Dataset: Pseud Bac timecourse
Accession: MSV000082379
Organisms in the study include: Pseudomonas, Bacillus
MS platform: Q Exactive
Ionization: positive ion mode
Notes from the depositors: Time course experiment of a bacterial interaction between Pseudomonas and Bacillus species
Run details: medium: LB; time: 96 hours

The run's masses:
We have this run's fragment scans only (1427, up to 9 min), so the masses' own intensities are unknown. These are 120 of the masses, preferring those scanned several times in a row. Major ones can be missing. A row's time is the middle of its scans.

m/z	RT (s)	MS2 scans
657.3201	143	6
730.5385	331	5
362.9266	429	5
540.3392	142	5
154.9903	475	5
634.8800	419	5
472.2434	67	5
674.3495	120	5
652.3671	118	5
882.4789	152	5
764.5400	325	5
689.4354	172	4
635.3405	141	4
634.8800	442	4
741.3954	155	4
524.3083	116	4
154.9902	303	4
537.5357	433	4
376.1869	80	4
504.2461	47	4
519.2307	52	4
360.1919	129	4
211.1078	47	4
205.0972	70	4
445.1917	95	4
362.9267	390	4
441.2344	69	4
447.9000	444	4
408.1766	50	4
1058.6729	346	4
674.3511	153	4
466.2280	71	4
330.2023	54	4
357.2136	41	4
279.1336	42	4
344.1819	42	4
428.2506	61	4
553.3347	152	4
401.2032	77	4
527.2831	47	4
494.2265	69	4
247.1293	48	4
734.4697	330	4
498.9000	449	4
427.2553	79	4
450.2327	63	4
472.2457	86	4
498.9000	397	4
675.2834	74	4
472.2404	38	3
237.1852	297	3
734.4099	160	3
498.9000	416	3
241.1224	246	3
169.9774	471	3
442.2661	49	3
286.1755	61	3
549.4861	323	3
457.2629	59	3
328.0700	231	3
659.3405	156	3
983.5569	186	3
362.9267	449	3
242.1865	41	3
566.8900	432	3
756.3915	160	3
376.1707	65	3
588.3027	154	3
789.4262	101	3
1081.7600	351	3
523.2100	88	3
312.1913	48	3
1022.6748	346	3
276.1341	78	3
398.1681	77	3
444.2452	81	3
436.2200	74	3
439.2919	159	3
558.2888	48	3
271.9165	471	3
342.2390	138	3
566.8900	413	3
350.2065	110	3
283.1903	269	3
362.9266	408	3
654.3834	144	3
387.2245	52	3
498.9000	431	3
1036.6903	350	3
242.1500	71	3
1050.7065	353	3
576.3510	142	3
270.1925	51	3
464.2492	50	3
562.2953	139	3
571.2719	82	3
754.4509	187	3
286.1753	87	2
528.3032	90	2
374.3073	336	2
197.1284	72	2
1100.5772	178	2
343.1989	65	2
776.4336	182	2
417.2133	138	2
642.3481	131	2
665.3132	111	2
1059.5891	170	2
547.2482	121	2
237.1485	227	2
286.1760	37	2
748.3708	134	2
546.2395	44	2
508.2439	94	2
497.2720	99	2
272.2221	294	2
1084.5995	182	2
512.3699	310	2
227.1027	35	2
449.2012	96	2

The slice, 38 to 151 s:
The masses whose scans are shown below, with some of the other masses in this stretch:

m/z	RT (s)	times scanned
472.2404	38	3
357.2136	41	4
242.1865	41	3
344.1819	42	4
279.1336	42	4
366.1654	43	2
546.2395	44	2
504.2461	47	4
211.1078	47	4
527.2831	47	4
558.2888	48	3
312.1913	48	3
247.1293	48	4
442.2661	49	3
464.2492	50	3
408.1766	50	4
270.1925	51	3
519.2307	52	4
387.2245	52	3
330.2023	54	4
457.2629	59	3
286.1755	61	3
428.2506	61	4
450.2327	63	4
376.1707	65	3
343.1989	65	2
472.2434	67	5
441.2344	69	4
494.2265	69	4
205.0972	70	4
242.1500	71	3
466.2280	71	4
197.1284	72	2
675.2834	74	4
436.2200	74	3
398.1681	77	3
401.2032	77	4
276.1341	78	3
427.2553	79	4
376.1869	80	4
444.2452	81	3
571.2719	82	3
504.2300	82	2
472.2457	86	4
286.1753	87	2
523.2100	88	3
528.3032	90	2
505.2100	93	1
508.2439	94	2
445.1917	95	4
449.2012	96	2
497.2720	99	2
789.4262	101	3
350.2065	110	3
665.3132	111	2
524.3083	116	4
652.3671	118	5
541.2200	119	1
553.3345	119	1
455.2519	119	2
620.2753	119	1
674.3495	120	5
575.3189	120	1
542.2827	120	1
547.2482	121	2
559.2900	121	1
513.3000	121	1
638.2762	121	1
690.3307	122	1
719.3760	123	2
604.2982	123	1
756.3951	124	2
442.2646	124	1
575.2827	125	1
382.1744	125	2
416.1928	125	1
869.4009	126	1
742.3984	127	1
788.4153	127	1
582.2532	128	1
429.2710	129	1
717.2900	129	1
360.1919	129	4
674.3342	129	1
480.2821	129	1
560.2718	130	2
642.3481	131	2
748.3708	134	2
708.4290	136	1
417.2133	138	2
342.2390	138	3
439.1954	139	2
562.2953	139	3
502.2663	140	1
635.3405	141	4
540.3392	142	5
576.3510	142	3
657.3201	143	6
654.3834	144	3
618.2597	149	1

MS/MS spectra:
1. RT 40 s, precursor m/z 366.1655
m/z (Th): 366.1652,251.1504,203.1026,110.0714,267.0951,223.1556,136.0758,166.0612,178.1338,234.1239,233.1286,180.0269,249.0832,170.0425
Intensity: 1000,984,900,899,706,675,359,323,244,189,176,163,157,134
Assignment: C15H25N3NaO6+; most likely C15H25N3O6 as [M+Na]+. No structure assigned. (p = 0.85).
Ranked candidates for C15H25N3O6 [M+Na]+:
  49% Pro-Glu-Val, CC(C)C(NC(=O)C(CCC(=O)O)NC(=O)C1CCCN1)C(=O)O
  51% none of these
Annotated peaks:
  366.1652 = precursor
  267.0951 = C10H16N2NaO5+ (loss of C5H9NO)
  234.1239 = C12H16N3O2+
  233.1286 = C13H17N2O2+
  203.1026 = C8H15N2O4+ (loss of C7H10NNaO2)
  180.0269 = C6H7NNaO4+ (loss of C9H18N2O2)
  178.1338 = C10H16N3+ (loss of C5H9NaO6)
  170.0425 = C5H9NNaO4+ (loss of C10H16N2O2)
  166.0612 = C7H8N3O2+
  136.0758 = C8H10NO+
  110.0714 = C5H8N3+

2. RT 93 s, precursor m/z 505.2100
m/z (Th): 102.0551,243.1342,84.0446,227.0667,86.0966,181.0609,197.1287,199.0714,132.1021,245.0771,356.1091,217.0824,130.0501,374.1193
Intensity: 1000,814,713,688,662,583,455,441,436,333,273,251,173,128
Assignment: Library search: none. No formula scored well. Low-mass fragments fit 132.1021 C6H14NO2+, 130.0501 C5H8NO3+, 102.0551 C4H8NO2+, 86.0966 C5H12N+, 84.0446 C4H6NO+.

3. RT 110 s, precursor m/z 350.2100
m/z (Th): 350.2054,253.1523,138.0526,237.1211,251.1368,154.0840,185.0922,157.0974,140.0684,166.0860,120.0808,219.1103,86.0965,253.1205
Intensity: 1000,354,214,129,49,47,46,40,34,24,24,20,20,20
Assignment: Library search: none. No formula scored well. Low-mass fragments fit 157.0974 C7H13N2O2+, 120.0808 C8H10N+, 86.0965 C5H12N+.

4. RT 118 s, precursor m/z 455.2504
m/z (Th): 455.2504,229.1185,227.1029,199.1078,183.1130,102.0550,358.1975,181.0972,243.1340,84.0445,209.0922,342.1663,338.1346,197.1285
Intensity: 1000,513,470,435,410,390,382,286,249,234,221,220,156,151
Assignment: Best ion formula, uncertain: C21H35N4O7+. This spectrum alone may not be enough to confirm it. (p = 0.71).
Annotated peaks:
  455.2504 = precursor
  358.1975 = C16H28N3O6+ (loss of C5H7NO)
  342.1663 = C15H24N3O6+ (loss of C6H11NO)
  338.1346 = C15H20N3O6+ (loss of C6H15NO)
  243.1340 = C11H19N2O4+
  229.1185 = C10H17N2O4+
  227.1029 = C10H15N2O4+
  209.0922 = C10H13N2O3+
  199.1078 = C9H15N2O3+
  197.1285 = C10H17N2O2+
  183.1130 = C9H15N2O2+
  181.0972 = C9H13N2O2+
  102.0550 = C4H8NO2+
  84.0445 = C4H6NO+

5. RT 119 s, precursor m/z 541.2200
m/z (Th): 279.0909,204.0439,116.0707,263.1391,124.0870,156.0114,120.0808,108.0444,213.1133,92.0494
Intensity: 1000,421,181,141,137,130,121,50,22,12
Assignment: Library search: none. No formula scored well. Low-mass fragments fit 124.0870 C6H10N3+, 120.0808 C8H10N+, 116.0707 C5H10NO2+, 108.0444 C6H6NO+.

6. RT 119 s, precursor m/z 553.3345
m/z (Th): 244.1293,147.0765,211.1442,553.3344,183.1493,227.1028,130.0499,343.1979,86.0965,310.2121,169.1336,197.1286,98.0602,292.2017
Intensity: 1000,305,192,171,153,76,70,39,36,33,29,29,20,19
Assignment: [M+H]+ of C26H44N6O7; a weak lead is CC(C)CC(N)C(=O)N1CCCC1C(=O)NC(C(=O)N1CCCC1C(=O)NC(CCC(N)=O)C(=O)O)C(C)C or something close to it. (p = 0.54).
Annotated peaks:
  553.3344 = precursor
  244.1293 = C10H18N3O4+
  227.1028 = C10H15N2O4+
  211.1442 = C11H19N2O2+
  183.1493 = C10H19N2O+
  147.0765 = C5H11N2O3+
  130.0499 = C5H8NO3+

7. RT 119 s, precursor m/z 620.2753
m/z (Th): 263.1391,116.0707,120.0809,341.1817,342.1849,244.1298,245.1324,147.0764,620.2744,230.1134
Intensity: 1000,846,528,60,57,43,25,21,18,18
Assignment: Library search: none. Candidate ion formulas, none certain: C37H38N3O6+ 0.16. Low-mass fragments fit 120.0809 C8H10N+, 116.0707 C5H10NO2+.

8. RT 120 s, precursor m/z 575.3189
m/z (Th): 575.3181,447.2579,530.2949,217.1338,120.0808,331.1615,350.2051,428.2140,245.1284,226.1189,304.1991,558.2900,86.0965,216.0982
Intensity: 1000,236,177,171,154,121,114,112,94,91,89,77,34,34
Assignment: C26H44N6NaO7+; most likely C26H44N6O7 as [M+Na]+. No structure assigned. (p = 0.77).
Ranked candidates for C26H44N6O7 [M+Na]+:
  21% CC(C)CC(N)C(=O)N1CCCC1C(=O)NC(C(=O)N1CCCC1C(=O)NC(CCC(N)=O)C(=O)O)C(C)C
  3% CCC(C)C(N)C(=O)N1CCCC1C(=O)NC(C(=O)N1CCCC1C(=O)NC(CCC(N)=O)C(=O)O)C(C)C (in silico)
  76% none of these
Annotated peaks:
  575.3181 = precursor
  558.2900 = C26H41N5NaO7+ (loss of NH3)
  530.2949 = C25H41N5NaO6+ (loss of CH3NO)
  428.2140 = C18H30N5O7+ (loss of C8H14NNa)
  350.2051 = C16H29N3NaO4+
  331.1615 = C13H23N4O6+
  245.1284 = C14H17N2O2+
  226.1189 = C10H16N3O3+
  217.1338 = C13H17N2O+
  216.0982 = C8H14N3O4+
  120.0808 = C8H10N+
  86.0965 = C5H12N+

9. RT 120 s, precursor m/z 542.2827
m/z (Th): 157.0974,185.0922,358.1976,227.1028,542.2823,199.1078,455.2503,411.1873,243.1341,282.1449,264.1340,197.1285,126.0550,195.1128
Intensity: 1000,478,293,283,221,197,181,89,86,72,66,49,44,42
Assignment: C24H40N5O9+; most likely C24H39N5O9 as [M+H]+. No structure assigned. (p = 1.00). Class: Polypeptides.
Ranked candidates for C24H39N5O9 [M+H]+:
  12% CC(C)CC(NC(=O)C(CCC(=O)O)NC(=O)C1CCCN1C(=O)C1CCCN1C(=O)C(N)CO)C(=O)O (in silico)
  8% CCC(C)C(NC(=O)C(CCC(=O)O)NC(=O)C1CCCN1C(=O)C1CCCN1C(=O)C(N)CO)C(=O)O (in silico)
  80% none of these
Annotated peaks:
  542.2823 = precursor
  455.2503 = C21H35N4O7+ (loss of C3H5NO2)
  411.1873 = C18H27N4O7+ (loss of C6H13NO2)
  358.1976 = C16H28N3O6+ (loss of C8H12N2O3)
  282.1449 = C13H20N3O4+
  264.1340 = C13H18N3O3+
  243.1341 = C11H19N2O4+
  227.1028 = C10H15N2O4+
  199.1078 = C9H15N2O3+
  197.1285 = C10H17N2O2+
  195.1128 = C10H15N2O2+
  185.0922 = C8H13N2O3+
  157.0974 = C7H13N2O2+
  126.0550 = C6H8NO2+

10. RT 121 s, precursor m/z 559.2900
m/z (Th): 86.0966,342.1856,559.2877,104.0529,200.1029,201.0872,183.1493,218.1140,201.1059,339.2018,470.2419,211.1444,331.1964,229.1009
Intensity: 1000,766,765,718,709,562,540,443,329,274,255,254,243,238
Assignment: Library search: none. No formula scored well. Low-mass fragments fit 86.0966 C5H12N+.

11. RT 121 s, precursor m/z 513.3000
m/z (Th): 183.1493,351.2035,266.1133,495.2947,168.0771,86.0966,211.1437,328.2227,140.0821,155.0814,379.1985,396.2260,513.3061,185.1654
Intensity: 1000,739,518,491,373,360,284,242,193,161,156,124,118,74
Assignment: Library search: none. No formula scored well. Low-mass fragments fit 168.0771 C7H10N3O2+, 155.0814 C7H11N2O2+, 140.0821 C6H10N3O+, 86.0966 C5H12N+.

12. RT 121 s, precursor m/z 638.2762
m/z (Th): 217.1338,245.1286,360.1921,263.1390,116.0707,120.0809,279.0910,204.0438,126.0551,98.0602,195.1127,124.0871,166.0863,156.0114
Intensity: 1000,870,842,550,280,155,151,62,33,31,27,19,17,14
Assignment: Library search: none. Candidate ion formulas, none certain: C26H44N3O15+ 0.36. Low-mass fragments fit 120.0809 C8H10N+, 116.0707 C5H10NO2+.

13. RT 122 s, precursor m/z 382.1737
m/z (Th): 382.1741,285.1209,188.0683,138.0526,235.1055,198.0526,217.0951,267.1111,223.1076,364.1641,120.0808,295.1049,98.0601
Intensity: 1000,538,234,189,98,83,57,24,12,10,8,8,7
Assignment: [M+Na]+ of C19H25N3O4; probably Pro-Phe-Pro, O=C(NC(Cc1ccccc1)C(=O)N1CCCC1C(=O)O)C1CCCN1 or a near isomer. (p = 0.71). Class: Polypeptides.
Annotated peaks:
  382.1741 = precursor
  285.1209 = C14H18N2NaO3+ (loss of C5H7NO)
  267.1111 = C14H16N2NaO2+ (loss of C5H9NO2)
  235.1055 = C10H16N2NaO3+ (loss of C9H9NO)
  217.0951 = C10H14N2NaO2+ (loss of C9H11NO2)
  198.0526 = C10H9NNaO2+ (loss of C9H16N2O2)
  188.0683 = C9H11NNaO2+ (loss of C10H14N2O2)
  138.0526 = C5H9NNaO2+

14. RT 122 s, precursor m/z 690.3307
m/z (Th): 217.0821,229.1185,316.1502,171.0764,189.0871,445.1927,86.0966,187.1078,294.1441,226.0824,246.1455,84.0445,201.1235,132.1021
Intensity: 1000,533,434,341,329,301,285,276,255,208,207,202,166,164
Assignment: Best ion formula, uncertain: C28H48N7O13+. (p = 0.59).
Annotated peaks:
  316.1502 = C13H22N3O6+
  294.1441 = C14H20N3O4+
  229.1185 = C10H17N2O4+
  226.0824 = C9H12N3O4+
  217.0821 = C8H13N2O5+
  201.1235 = C9H17N2O3+
  189.0871 = C7H13N2O4+
  187.1078 = C8H15N2O3+
  171.0764 = C7H11N2O3+
  132.1021 = C6H14NO2+
  86.0966 = C5H12N+
  84.0445 = C4H6NO+

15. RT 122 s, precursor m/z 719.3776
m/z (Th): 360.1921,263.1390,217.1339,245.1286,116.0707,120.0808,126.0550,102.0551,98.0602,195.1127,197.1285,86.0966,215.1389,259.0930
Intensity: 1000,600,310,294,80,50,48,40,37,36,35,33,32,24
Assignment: Comes out with scan 13, and together they fit one molecule, C19H25N3O4, as [M+Na]+ there and [2M+H]+ here. That would make the ion C38H51N6O8+.
Annotated peaks:
  360.1921 = C19H26N3O4+
  263.1390 = C14H19N2O3+
  245.1286 = C14H17N2O2+
  217.1339 = C13H17N2O+
  126.0550 = C6H8NO2+
  120.0808 = C8H10N+
  116.0707 = C5H10NO2+
  102.0551 = C4H8NO2+

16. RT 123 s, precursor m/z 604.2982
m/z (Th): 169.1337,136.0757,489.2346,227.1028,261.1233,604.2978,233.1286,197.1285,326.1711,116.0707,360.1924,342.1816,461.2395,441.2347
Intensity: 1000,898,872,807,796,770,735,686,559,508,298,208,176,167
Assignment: [M+H]+ of C29H41N5O9; probably beta-casochemotide-1, CC(C)C(NC(=O)C1CCCN1C(=O)C(N)Cc1ccc(O)cc1)C(=O)NC(CCC(=O)O)C(=O)N1CCCC1C(=O)O or a near isomer. (p = 0.79). Class: Polypeptides.
Annotated peaks:
  604.2978 = precursor
  489.2346 = C24H33N4O7+ (loss of C5H9NO2)
  461.2395 = C23H33N4O6+ (loss of C6H9NO3)
  441.2347 = C20H33N4O7+ (loss of C9H9NO2)
  360.1924 = C19H26N3O4+
  342.1816 = C19H24N3O3+
  326.1711 = C15H24N3O5+
  261.1233 = C14H17N2O3+
  233.1286 = C13H17N2O2+
  227.1028 = C10H15N2O4+
  197.1285 = C10H17N2O2+
  169.1337 = C9H17N2O+
  136.0757 = C8H10NO+
  116.0707 = C5H10NO2+

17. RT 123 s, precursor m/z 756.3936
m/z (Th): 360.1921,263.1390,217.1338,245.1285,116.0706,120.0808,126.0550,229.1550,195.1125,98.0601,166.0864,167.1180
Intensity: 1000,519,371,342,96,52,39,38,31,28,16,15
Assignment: Best ion formula, uncertain: C37H54N7O10+. A better scan would help confirm this. (p = 0.87).
Annotated peaks:
  263.1390 = C14H19N2O3+
  245.1285 = C14H17N2O2+
  217.1338 = C13H17N2O+
  120.0808 = C8H10N+
  116.0706 = C5H10NO2+

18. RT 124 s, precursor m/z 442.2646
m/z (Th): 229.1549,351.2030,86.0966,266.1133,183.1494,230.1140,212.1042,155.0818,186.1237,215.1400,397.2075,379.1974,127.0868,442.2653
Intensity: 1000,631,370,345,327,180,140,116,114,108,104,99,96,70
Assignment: Best ion formula, uncertain: C20H36N5O6+. (p = 0.59).
Annotated peaks:
  442.2653 = precursor
  397.2075 = C18H29N4O6+ (loss of C2H7N)
  379.1974 = C18H27N4O5+
  351.2030 = C17H27N4O4+ (loss of C3H9NO2)
  266.1133 = C12H16N3O4+ (loss of C8H20N2O2)
  230.1140 = C9H16N3O4+
  229.1549 = C11H21N2O3+
  215.1400 = C10H19N2O3+
  212.1042 = C11H16O4+•
  186.1237 = C8H16N3O2+
  183.1494 = C10H19N2O+
  155.0818 = C7H11N2O2+
  127.0868 = C6H11N2O+
  86.0966 = C5H12N+

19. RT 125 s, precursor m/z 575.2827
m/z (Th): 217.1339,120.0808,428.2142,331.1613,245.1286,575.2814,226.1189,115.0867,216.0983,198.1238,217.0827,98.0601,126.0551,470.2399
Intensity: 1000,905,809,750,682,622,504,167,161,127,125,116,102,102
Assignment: [M+H]+ of C27H38N6O8; probably NC(=O)CCC(NC(=O)C1CCCN1C(=O)C1CCCN1C(=O)C(N)Cc1ccccc1)C(=O)NC(CO)C(=O)O or a near isomer. (p = 0.79). Class: Polypeptides.
Annotated peaks:
  575.2814 = precursor
  470.2399 = C24H32N5O5+ (loss of C3H7NO3)
  428.2142 = C18H30N5O7+ (loss of C9H9NO)
  331.1613 = C13H23N4O6+
  245.1286 = C14H17N2O2+
  226.1189 = C10H16N3O3+
  217.1339 = C13H17N2O+
  216.0983 = C8H14N3O4+
  198.1238 = C9H16N3O2+
  126.0551 = C6H8NO2+
  120.0808 = C8H10N+
  115.0867 = C5H11N2O+
  98.0601 = C5H8NO+

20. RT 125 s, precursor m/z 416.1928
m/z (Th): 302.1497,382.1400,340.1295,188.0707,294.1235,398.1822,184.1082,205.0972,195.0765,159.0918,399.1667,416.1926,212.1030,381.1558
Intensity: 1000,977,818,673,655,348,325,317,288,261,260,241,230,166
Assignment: [M+H]+ of C20H25N5O5; probably NC(=O)CC(N)C(=O)N1CCCC1C(=O)NC(Cc1c[nH]c2ccccc12)C(=O)O or a near isomer. (p = 0.75). Class: Carboxylic acids and derivatives.
Annotated peaks:
  416.1926 = precursor
  399.1667 = C20H23N4O5+ (loss of NH3)
  398.1822 = C20H24N5O4+ (loss of H2O)
  381.1558 = C20H21N4O4+ (loss of H2O + NH3)
  340.1295 = C18H18N3O4+ (loss of C2H8N2O)
  302.1497 = C16H20N3O3+ (loss of C4H6N2O2)
  294.1235 = C17H16N3O2+ (loss of C3H10N2O3)
  212.1030 = C9H14N3O3+
  205.0972 = C11H13N2O2+
  195.0765 = C9H11N2O3+
  188.0707 = C11H10NO2+
  184.1082 = C8H14N3O2+
  159.0918 = C10H11N2+

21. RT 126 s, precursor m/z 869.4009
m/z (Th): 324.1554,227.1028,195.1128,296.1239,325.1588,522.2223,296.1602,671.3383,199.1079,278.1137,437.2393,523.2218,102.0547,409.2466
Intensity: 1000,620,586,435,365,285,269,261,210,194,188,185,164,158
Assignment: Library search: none. No formula scored well. Low-mass fragments fit 102.0547 C4H8NO2+.

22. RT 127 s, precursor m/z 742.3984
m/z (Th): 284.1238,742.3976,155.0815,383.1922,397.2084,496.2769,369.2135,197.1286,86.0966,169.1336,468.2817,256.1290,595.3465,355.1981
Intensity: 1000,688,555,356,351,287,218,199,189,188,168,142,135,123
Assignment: [M+H]+ of C33H55N7O12; a weak lead is CCC(C)C(NC(=O)C(CCC(=O)O)NC(=O)CNC(=O)C1CCCN1C(=O)C(N)C(C)C)C(=O)NC(C(=O)NC(CCC(=O)O)C(=O)O)C(C)C or something close to it. (p = 0.55).
Annotated peaks:
  742.3976 = precursor
  355.1981 = C16H27N4O5+
  284.1238 = C12H18N3O5+
  256.1290 = C11H18N3O4+
  197.1286 = C10H17N2O2+
  169.1336 = C9H17N2O+
  155.0815 = C7H11N2O2+
  86.0966 = C5H12N+

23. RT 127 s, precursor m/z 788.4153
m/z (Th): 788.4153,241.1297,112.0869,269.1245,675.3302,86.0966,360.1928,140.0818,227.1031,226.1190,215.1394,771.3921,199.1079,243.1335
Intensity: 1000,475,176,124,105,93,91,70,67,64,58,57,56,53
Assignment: C33H58N9O13+; most likely C33H57N9O13 as [M+H]+. No structure assigned. (p = 0.84).
Ranked candidates for C33H57N9O13 [M+H]+:
  19% CC(C)CC(NC(=O)C(CCC(=O)O)NC(=O)C(CCC(=O)O)NC(=O)C(CC(C)C)NC(=O)C(CCC(=O)O)NC(=O)C(N)CCCN=C(N)N)C(=O)O
  81% none of these
Annotated peaks:
  788.4153 = precursor
  675.3302 = C27H47N8O12+ (loss of C6H11NO)
  269.1245 = C11H17N4O4+
  241.1297 = C10H17N4O3+
  226.1190 = C10H16N3O3+
  215.1394 = C10H19N2O3+
  199.1079 = C9H15N2O3+
  140.0818 = C6H10N3O+
  112.0869 = C5H10N3+
  86.0966 = C5H12N+

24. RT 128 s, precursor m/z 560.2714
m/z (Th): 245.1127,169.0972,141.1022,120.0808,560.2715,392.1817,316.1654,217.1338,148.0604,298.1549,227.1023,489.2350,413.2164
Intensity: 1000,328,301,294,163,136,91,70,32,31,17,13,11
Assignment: [M+H]+ of C27H37N5O8; probably CC(N)C(=O)N1CCCC1C(=O)NC(Cc1ccccc1)C(=O)N1CCCC1C(=O)NC(CCC(=O)O)C(=O)O or a near isomer. (p = 0.77). Class: Polypeptides.
Annotated peaks:
  560.2715 = precursor
  392.1817 = C19H26N3O6+ (loss of C8H12N2O2)
  316.1654 = C17H22N3O3+
  245.1127 = C10H17N2O5+
  217.1338 = C13H17N2O+
  169.0972 = C8H13N2O2+
  141.1022 = C7H13N2O+
  120.0808 = C8H10N+

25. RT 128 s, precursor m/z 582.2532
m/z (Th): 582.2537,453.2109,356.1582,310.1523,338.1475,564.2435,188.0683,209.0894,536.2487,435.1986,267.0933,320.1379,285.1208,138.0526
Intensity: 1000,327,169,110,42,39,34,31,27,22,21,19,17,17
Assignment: Appears at about the same time as scan 24, and the two masses fit one molecule, C27H37N5O8, as [M+H]+ there and [M+Na]+ here. [M+Na]+ of C27H37N5O8; probably CC(N)C(=O)N1CCCC1C(=O)NC(Cc1ccccc1)C(=O)N1CCCC1C(=O)NC(CCC(=O)O)C(=O)O or a near isomer. (p = 0.74).
Annotated peaks:
  582.2537 = precursor
  564.2435 = C27H35N5NaO7+ (loss of H2O)
  536.2487 = C26H35N5NaO6+ (loss of CH2O2)
  453.2109 = C22H30N4NaO5+ (loss of C5H7NO3)
  435.1986 = C21H32NaO8+ (loss of C6H5N5)
  356.1582 = C17H23N3NaO4+
  338.1475 = C17H21N3NaO3+
  320.1379 = C17H19N3NaO2+
  285.1208 = C14H18N2NaO3+
  267.0933 = C7H15N4O7+
  209.0894 = C8H14N2NaO3+
  188.0683 = C9H11NNaO2+
  138.0526 = C5H9NNaO2+

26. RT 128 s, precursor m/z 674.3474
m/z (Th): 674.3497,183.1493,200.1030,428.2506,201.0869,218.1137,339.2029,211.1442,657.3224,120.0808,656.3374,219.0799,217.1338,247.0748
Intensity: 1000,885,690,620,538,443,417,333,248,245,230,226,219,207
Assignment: C30H49N7NaO9+; most likely C30H49N7O9 as [M+Na]+. No structure assigned. (p = 0.91). Class: Polypeptides. This ion alone may not settle the call.
Annotated peaks:
  674.3497 = precursor
  657.3224 = C30H46N6NaO9+ (loss of NH3)
  656.3374 = C30H47N7NaO8+ (loss of H2O)
  247.0748 = C17H11O2+
  219.0799 = C16H11O+
  218.1137 = C8H16N3O4+
  217.1338 = C13H17N2O+
  211.1442 = C11H19N2O2+
  200.1030 = C8H14N3O3+
  183.1493 = C10H19N2O+
  120.0808 = C8H10N+

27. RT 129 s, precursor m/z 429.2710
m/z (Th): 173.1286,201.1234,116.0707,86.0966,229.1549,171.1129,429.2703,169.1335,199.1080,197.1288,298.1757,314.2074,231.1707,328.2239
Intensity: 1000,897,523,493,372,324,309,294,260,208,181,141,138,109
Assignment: C20H37N4O6+; most likely C20H36N4O6 as [M+H]+. No structure assigned. (p = 0.81).
Annotated peaks:
  429.2703 = precursor
  328.2239 = C16H30N3O4+ (loss of C4H7NO2)
  314.2074 = C15H28N3O4+ (loss of C5H9NO2)
  298.1757 = C14H24N3O4+ (loss of C6H13NO2)
  231.1707 = C11H23N2O3+ (loss of C9H14N2O3)
  229.1549 = C11H21N2O3+
  201.1234 = C9H17N2O3+
  199.1080 = C9H15N2O3+
  197.1288 = C10H17N2O2+
  173.1286 = C8H17N2O2+
  171.1129 = C8H15N2O2+
  169.1335 = C9H17N2O+
  116.0707 = C5H10NO2+
  86.0966 = C5H12N+

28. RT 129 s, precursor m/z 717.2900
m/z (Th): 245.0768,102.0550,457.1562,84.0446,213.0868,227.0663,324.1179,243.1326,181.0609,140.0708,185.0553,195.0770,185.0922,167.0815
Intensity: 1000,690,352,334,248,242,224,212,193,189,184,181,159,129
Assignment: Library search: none. No formula scored well. Low-mass fragments fit 167.0815 C8H11N2O2+, 140.0708 C7H10NO2+, 102.0550 C4H8NO2+, 84.0446 C4H6NO+.

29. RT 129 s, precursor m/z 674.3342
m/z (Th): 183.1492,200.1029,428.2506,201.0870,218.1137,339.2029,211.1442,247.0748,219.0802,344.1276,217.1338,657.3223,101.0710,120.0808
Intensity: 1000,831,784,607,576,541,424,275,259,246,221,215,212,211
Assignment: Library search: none. No formula scored well. Low-mass fragments fit 120.0808 C8H10N+, 101.0710 C4H9N2O+.

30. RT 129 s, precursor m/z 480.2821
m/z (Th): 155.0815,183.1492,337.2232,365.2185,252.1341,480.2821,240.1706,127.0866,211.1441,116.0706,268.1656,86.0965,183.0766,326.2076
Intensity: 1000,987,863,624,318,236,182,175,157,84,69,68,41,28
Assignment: [M+H]+ of C23H37N5O6; a weak lead is CCC(C)C(NC(=O)C1CCCN1C(=O)CNC(=O)C1CCCN1)C(=O)N1CCCC1C(=O)O or something close to it. (p = 0.57). Class: Polypeptides.
Annotated peaks:
  480.2821 = precursor
  365.2185 = C18H29N4O4+ (loss of C5H9NO2)
  337.2232 = C17H29N4O3+ (loss of C6H9NO3)
  268.1656 = C13H22N3O3+
  252.1341 = C12H18N3O3+
  240.1706 = C12H22N3O2+
  211.1441 = C11H19N2O2+
  183.1492 = C10H19N2O+
  183.0766 = C8H11N2O3+
  155.0815 = C7H11N2O2+
  127.0866 = C6H11N2O+
  116.0706 = C5H10NO2+
  86.0965 = C5H12N+

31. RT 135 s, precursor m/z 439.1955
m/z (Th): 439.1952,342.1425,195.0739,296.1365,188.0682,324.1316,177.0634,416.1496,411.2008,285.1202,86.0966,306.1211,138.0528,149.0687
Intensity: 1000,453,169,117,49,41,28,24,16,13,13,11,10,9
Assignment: C21H28N4NaO5+; most likely C21H28N4O5 as [M+Na]+. No structure assigned. (p = 0.99).
Ranked candidates for C21H28N4O5 [M+Na]+:
  16% NCC(=O)N1CCCC1C(=O)NC(Cc1ccccc1)C(=O)N1CCCC1C(=O)O (in silico)
  84% none of these
Annotated peaks:
  439.1952 = precursor
  342.1425 = C16H21N3NaO4+ (loss of C5H7NO)
  324.1316 = C16H19N3NaO3+ (loss of C5H9NO2)
  296.1365 = C15H19N3NaO2+ (loss of C6H9NO3)
  195.0739 = C7H12N2NaO3+
  188.0682 = C9H11NNaO2+
  177.0634 = C7H10N2NaO2+

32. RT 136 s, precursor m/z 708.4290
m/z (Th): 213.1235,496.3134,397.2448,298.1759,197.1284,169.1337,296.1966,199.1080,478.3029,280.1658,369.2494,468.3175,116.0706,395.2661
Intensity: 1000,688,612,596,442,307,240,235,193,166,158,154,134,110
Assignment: [M+H]+ of C34H57N7O9; probably CC(C)C(NC(=O)C(NC(=O)C1CCCN1C(=O)C(N)C(C)O)C(C)C)C(=O)NC(C(=O)N1CCCC1C(=O)N1CCCC1C(=O)O)C(C)C or a near isomer. (p = 0.78).
Annotated peaks:
  496.3134 = C24H42N5O6+
  395.2661 = C20H35N4O4+
  298.1759 = C14H24N3O4+
  296.1966 = C15H26N3O3+
  280.1658 = C14H22N3O3+
  213.1235 = C10H17N2O3+
  199.1080 = C9H15N2O3+
  197.1284 = C10H17N2O2+
  169.1337 = C9H17N2O+
  116.0706 = C5H10NO2+

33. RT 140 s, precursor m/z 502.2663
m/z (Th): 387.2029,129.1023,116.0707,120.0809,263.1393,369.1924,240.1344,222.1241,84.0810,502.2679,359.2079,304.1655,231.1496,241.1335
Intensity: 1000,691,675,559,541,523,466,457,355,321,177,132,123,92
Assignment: C25H36N5O6+; most likely C25H35N5O6 as [M+H]+. No structure assigned. (p = 0.95).
Ranked candidates for C25H35N5O6 [M+H]+:
  20% NCCCCC(NC(=O)C1CCC(=O)N1)C(=O)NC(Cc1ccccc1)C(=O)N1CCCC1C(=O)O (in silico)
  80% none of these
Annotated peaks:
  502.2679 = precursor
  387.2029 = C20H27N4O4+ (loss of C5H9NO2)
  369.1924 = C20H25N4O3+ (loss of C5H11NO3)
  359.2079 = C19H27N4O3+ (loss of C6H9NO3)
  304.1655 = C16H22N3O3+ (loss of C9H14N2O3)
  263.1393 = C14H19N2O3+
  241.1335 = C15H17N2O+
  240.1344 = C11H18N3O3+
  231.1496 = C14H19N2O+
  222.1241 = C11H16N3O2+
  129.1023 = C6H13N2O+
  120.0809 = C8H10N+
  116.0707 = C5H10NO2+
  84.0810 = C5H10N+

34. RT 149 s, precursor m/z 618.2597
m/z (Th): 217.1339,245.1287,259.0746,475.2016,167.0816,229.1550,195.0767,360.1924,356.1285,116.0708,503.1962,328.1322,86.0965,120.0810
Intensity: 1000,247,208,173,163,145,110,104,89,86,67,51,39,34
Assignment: C29H40N5O8S+; most likely C29H39N5O8S as [M+H]+. No structure assigned. (p = 0.97). Class: Polypeptides.
Ranked candidates for C29H39N5O8S [M+H]+:
  14% CS(=O)CCC(NC(=O)C1CCC(=O)N1)C(=O)N1CCCC1C(=O)NC(Cc1ccccc1)C(=O)N1CCCC1C(=O)O (in silico)
  86% none of these
Annotated peaks:
  503.1962 = C24H31N4O6S+ (loss of C5H9NO2)
  475.2016 = C23H31N4O5S+ (loss of C6H9NO3)
  356.1285 = C15H22N3O5S+
  245.1287 = C14H17N2O2+
  229.1550 = C11H21N2O3+
  217.1339 = C13H17N2O+
  195.0767 = C9H11N2O3+
  167.0816 = C8H11N2O2+
  116.0708 = C5H10NO2+

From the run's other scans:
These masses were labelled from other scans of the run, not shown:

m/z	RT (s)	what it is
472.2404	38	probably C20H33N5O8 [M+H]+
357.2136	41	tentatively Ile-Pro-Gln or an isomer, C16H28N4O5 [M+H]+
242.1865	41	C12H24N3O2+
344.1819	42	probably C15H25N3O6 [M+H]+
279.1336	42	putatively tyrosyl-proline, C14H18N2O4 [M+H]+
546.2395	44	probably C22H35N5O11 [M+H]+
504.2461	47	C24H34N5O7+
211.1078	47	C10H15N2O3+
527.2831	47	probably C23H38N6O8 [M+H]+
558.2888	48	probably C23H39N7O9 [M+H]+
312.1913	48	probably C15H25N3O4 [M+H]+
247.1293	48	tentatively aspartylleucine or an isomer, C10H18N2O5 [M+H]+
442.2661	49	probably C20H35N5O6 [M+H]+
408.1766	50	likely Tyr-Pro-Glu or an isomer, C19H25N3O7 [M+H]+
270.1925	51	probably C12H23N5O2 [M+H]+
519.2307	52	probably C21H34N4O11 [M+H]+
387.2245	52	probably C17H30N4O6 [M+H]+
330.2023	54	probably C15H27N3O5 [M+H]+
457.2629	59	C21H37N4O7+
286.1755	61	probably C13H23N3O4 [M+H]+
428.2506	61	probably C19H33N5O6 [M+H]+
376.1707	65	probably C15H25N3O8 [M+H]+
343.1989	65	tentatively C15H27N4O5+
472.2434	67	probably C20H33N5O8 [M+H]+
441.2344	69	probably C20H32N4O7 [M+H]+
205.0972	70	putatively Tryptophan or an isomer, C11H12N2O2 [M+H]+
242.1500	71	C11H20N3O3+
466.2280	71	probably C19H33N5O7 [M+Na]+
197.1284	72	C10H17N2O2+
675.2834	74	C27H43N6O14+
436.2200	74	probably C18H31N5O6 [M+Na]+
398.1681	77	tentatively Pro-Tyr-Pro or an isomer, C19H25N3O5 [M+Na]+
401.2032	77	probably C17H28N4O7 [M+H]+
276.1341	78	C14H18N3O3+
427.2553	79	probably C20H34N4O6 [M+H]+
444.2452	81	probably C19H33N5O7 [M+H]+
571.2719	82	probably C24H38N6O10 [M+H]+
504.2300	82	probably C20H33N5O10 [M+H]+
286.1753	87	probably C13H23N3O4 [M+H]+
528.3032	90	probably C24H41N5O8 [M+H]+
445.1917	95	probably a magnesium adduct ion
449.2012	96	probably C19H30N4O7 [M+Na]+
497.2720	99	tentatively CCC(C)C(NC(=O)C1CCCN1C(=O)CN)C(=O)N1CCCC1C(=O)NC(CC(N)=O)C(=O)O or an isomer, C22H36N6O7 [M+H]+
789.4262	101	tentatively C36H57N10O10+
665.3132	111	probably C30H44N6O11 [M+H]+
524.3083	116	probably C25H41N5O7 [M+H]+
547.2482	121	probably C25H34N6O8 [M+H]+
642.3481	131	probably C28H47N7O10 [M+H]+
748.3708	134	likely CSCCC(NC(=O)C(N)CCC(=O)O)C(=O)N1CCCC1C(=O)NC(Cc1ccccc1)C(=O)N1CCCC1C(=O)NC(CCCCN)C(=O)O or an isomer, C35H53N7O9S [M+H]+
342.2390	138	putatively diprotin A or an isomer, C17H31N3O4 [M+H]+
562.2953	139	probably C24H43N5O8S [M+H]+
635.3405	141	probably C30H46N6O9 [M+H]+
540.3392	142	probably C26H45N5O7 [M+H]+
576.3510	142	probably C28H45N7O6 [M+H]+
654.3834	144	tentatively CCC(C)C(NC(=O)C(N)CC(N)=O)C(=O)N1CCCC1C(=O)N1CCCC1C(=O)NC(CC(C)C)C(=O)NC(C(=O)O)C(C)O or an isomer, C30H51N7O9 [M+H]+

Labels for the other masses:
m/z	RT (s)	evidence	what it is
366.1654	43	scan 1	probably C15H25N3O6 [M+Na]+
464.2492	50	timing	probably [M+Na]+ of the molecule that gives 442.2661 (C20H35N5O6)
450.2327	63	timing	probably [M+Na]+ of the molecule that gives 428.2506 (C19H33N5O6)
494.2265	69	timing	probably [M+Na]+ of the molecule that gives 472.2434 (C20H33N5O8)
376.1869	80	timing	probably [M+H]+ of the molecule that gives 398.1681 (tentatively Pro-Tyr-Pro or an isomer)
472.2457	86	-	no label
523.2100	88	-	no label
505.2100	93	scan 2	no label
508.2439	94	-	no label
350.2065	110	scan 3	no label
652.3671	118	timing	probably [M+H]+ of the molecule that gives 674.3495 (C30H49N7O9)
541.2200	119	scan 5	no label
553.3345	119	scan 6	tentatively CC(C)CC(N)C(=O)N1CCCC1C(=O)NC(C(=O)N1CCCC1C(=O)NC(CCC(N)=O)C(=O)O)C(C)C or an isomer, C26H44N6O7 [M+H]+
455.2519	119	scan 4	tentatively C21H35N4O7+
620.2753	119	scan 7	no label
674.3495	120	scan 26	probably C30H49N7O9 [M+Na]+
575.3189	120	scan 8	probably C26H44N6O7 [M+Na]+
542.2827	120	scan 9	probably C24H39N5O9 [M+H]+
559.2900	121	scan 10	no label
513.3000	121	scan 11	no label
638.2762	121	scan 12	no label
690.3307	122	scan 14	tentatively C28H48N7O13+
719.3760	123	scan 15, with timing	probably [2M+H]+ of the molecule that gives 382.1744 (likely Pro-Phe-Pro or an isomer)
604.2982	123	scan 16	likely beta-casochemotide-1 or an isomer, C29H41N5O9 [M+H]+
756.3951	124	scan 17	tentatively C37H54N7O10+
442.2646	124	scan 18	tentatively C20H36N5O6+
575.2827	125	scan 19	likely NC(=O)CCC(NC(=O)C1CCCN1C(=O)C1CCCN1C(=O)C(N)Cc1ccccc1)C(=O)NC(CO)C(=O)O or an isomer, C27H38N6O8 [M+H]+
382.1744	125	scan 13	likely Pro-Phe-Pro or an isomer, C19H25N3O4 [M+Na]+
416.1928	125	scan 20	likely NC(=O)CC(N)C(=O)N1CCCC1C(=O)NC(Cc1c[nH]c2ccccc12)C(=O)O or an isomer, C20H25N5O5 [M+H]+
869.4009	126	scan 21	no label
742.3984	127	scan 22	tentatively CCC(C)C(NC(=O)C(CCC(=O)O)NC(=O)CNC(=O)C1CCCN1C(=O)C(N)C(C)C)C(=O)NC(C(=O)NC(CCC(=O)O)C(=O)O)C(C)C or an isomer, C33H55N7O12 [M+H]+
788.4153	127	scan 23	probably C33H57N9O13 [M+H]+
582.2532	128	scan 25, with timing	probably [M+Na]+ of the molecule that gives 560.2718 (C27H37N5O8)
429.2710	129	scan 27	probably C20H36N4O6 [M+H]+
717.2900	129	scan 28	no label
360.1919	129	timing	probably [M+H]+ of the molecule that gives 382.1744 (likely Pro-Phe-Pro or an isomer)
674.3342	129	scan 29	no label
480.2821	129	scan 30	tentatively CCC(C)C(NC(=O)C1CCCN1C(=O)CNC(=O)C1CCCN1)C(=O)N1CCCC1C(=O)O or an isomer, C23H37N5O6 [M+H]+
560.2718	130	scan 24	likely CC(N)C(=O)N1CCCC1C(=O)NC(Cc1ccccc1)C(=O)N1CCCC1C(=O)NC(CCC(=O)O)C(=O)O or an isomer, C27H37N5O8 [M+H]+
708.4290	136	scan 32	likely CC(C)C(NC(=O)C(NC(=O)C1CCCN1C(=O)C(N)C(C)O)C(C)C)C(=O)NC(C(=O)N1CCCC1C(=O)N1CCCC1C(=O)O)C(C)C or an isomer, C34H57N7O9 [M+H]+
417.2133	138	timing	probably [M+H]+ of the molecule that gives 439.1954 (C21H28N4O5)
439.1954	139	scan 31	probably C21H28N4O5 [M+Na]+
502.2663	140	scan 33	probably C25H35N5O6 [M+H]+
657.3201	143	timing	probably [M+Na]+ of the molecule that gives 635.3405 (C30H46N6O9)
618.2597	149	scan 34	probably C29H39N5O8S [M+H]+

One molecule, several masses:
- At 49 s, 2 masses probably come from one molecule, C20H35N5O6: 442.2661 [M+H]+ and 464.2492 [M+Na]+.
- At 61 s, 2 masses probably come from one molecule, C19H33N5O6: 428.2506 [M+H]+ and 450.2327 [M+Na]+.
- At 67 s, 2 masses probably come from one molecule, C20H33N5O8: 472.2434 [M+H]+ and 494.2265 [M+Na]+.
- At 77 s, 2 masses probably come from one molecule, tentatively Pro-Tyr-Pro or an isomer (C19H25N3O5): 398.1681 [M+Na]+ and 376.1869 [M+H]+.
- At 120 s, 2 masses probably come from one molecule, C30H49N7O9: 674.3495 [M+Na]+ and 652.3671 [M+H]+.
- At 125 s, 3 masses probably come from one molecule, likely Pro-Phe-Pro or an isomer (C19H25N3O4): 382.1744 [M+Na]+, 360.1919 [M+H]+ and 719.3760 [2M+H]+.
- At 130 s, 2 masses probably come from one molecule, likely CC(N)C(=O)N1CCCC1C(=O)NC(Cc1ccccc1)C(=O)N1CCCC1C(=O)NC(CCC(=O)O)C(=O)O or an isomer (C27H37N5O8): 560.2718 [M+H]+ and 582.2532 [M+Na]+.
- At 139 s, 2 masses probably come from one molecule, C21H28N4O5: 439.1954 [M+Na]+ and 417.2133 [M+H]+.
- At 141 s, 2 masses probably come from one molecule, C30H46N6O9: 635.3405 [M+H]+ and 657.3201 [M+Na]+.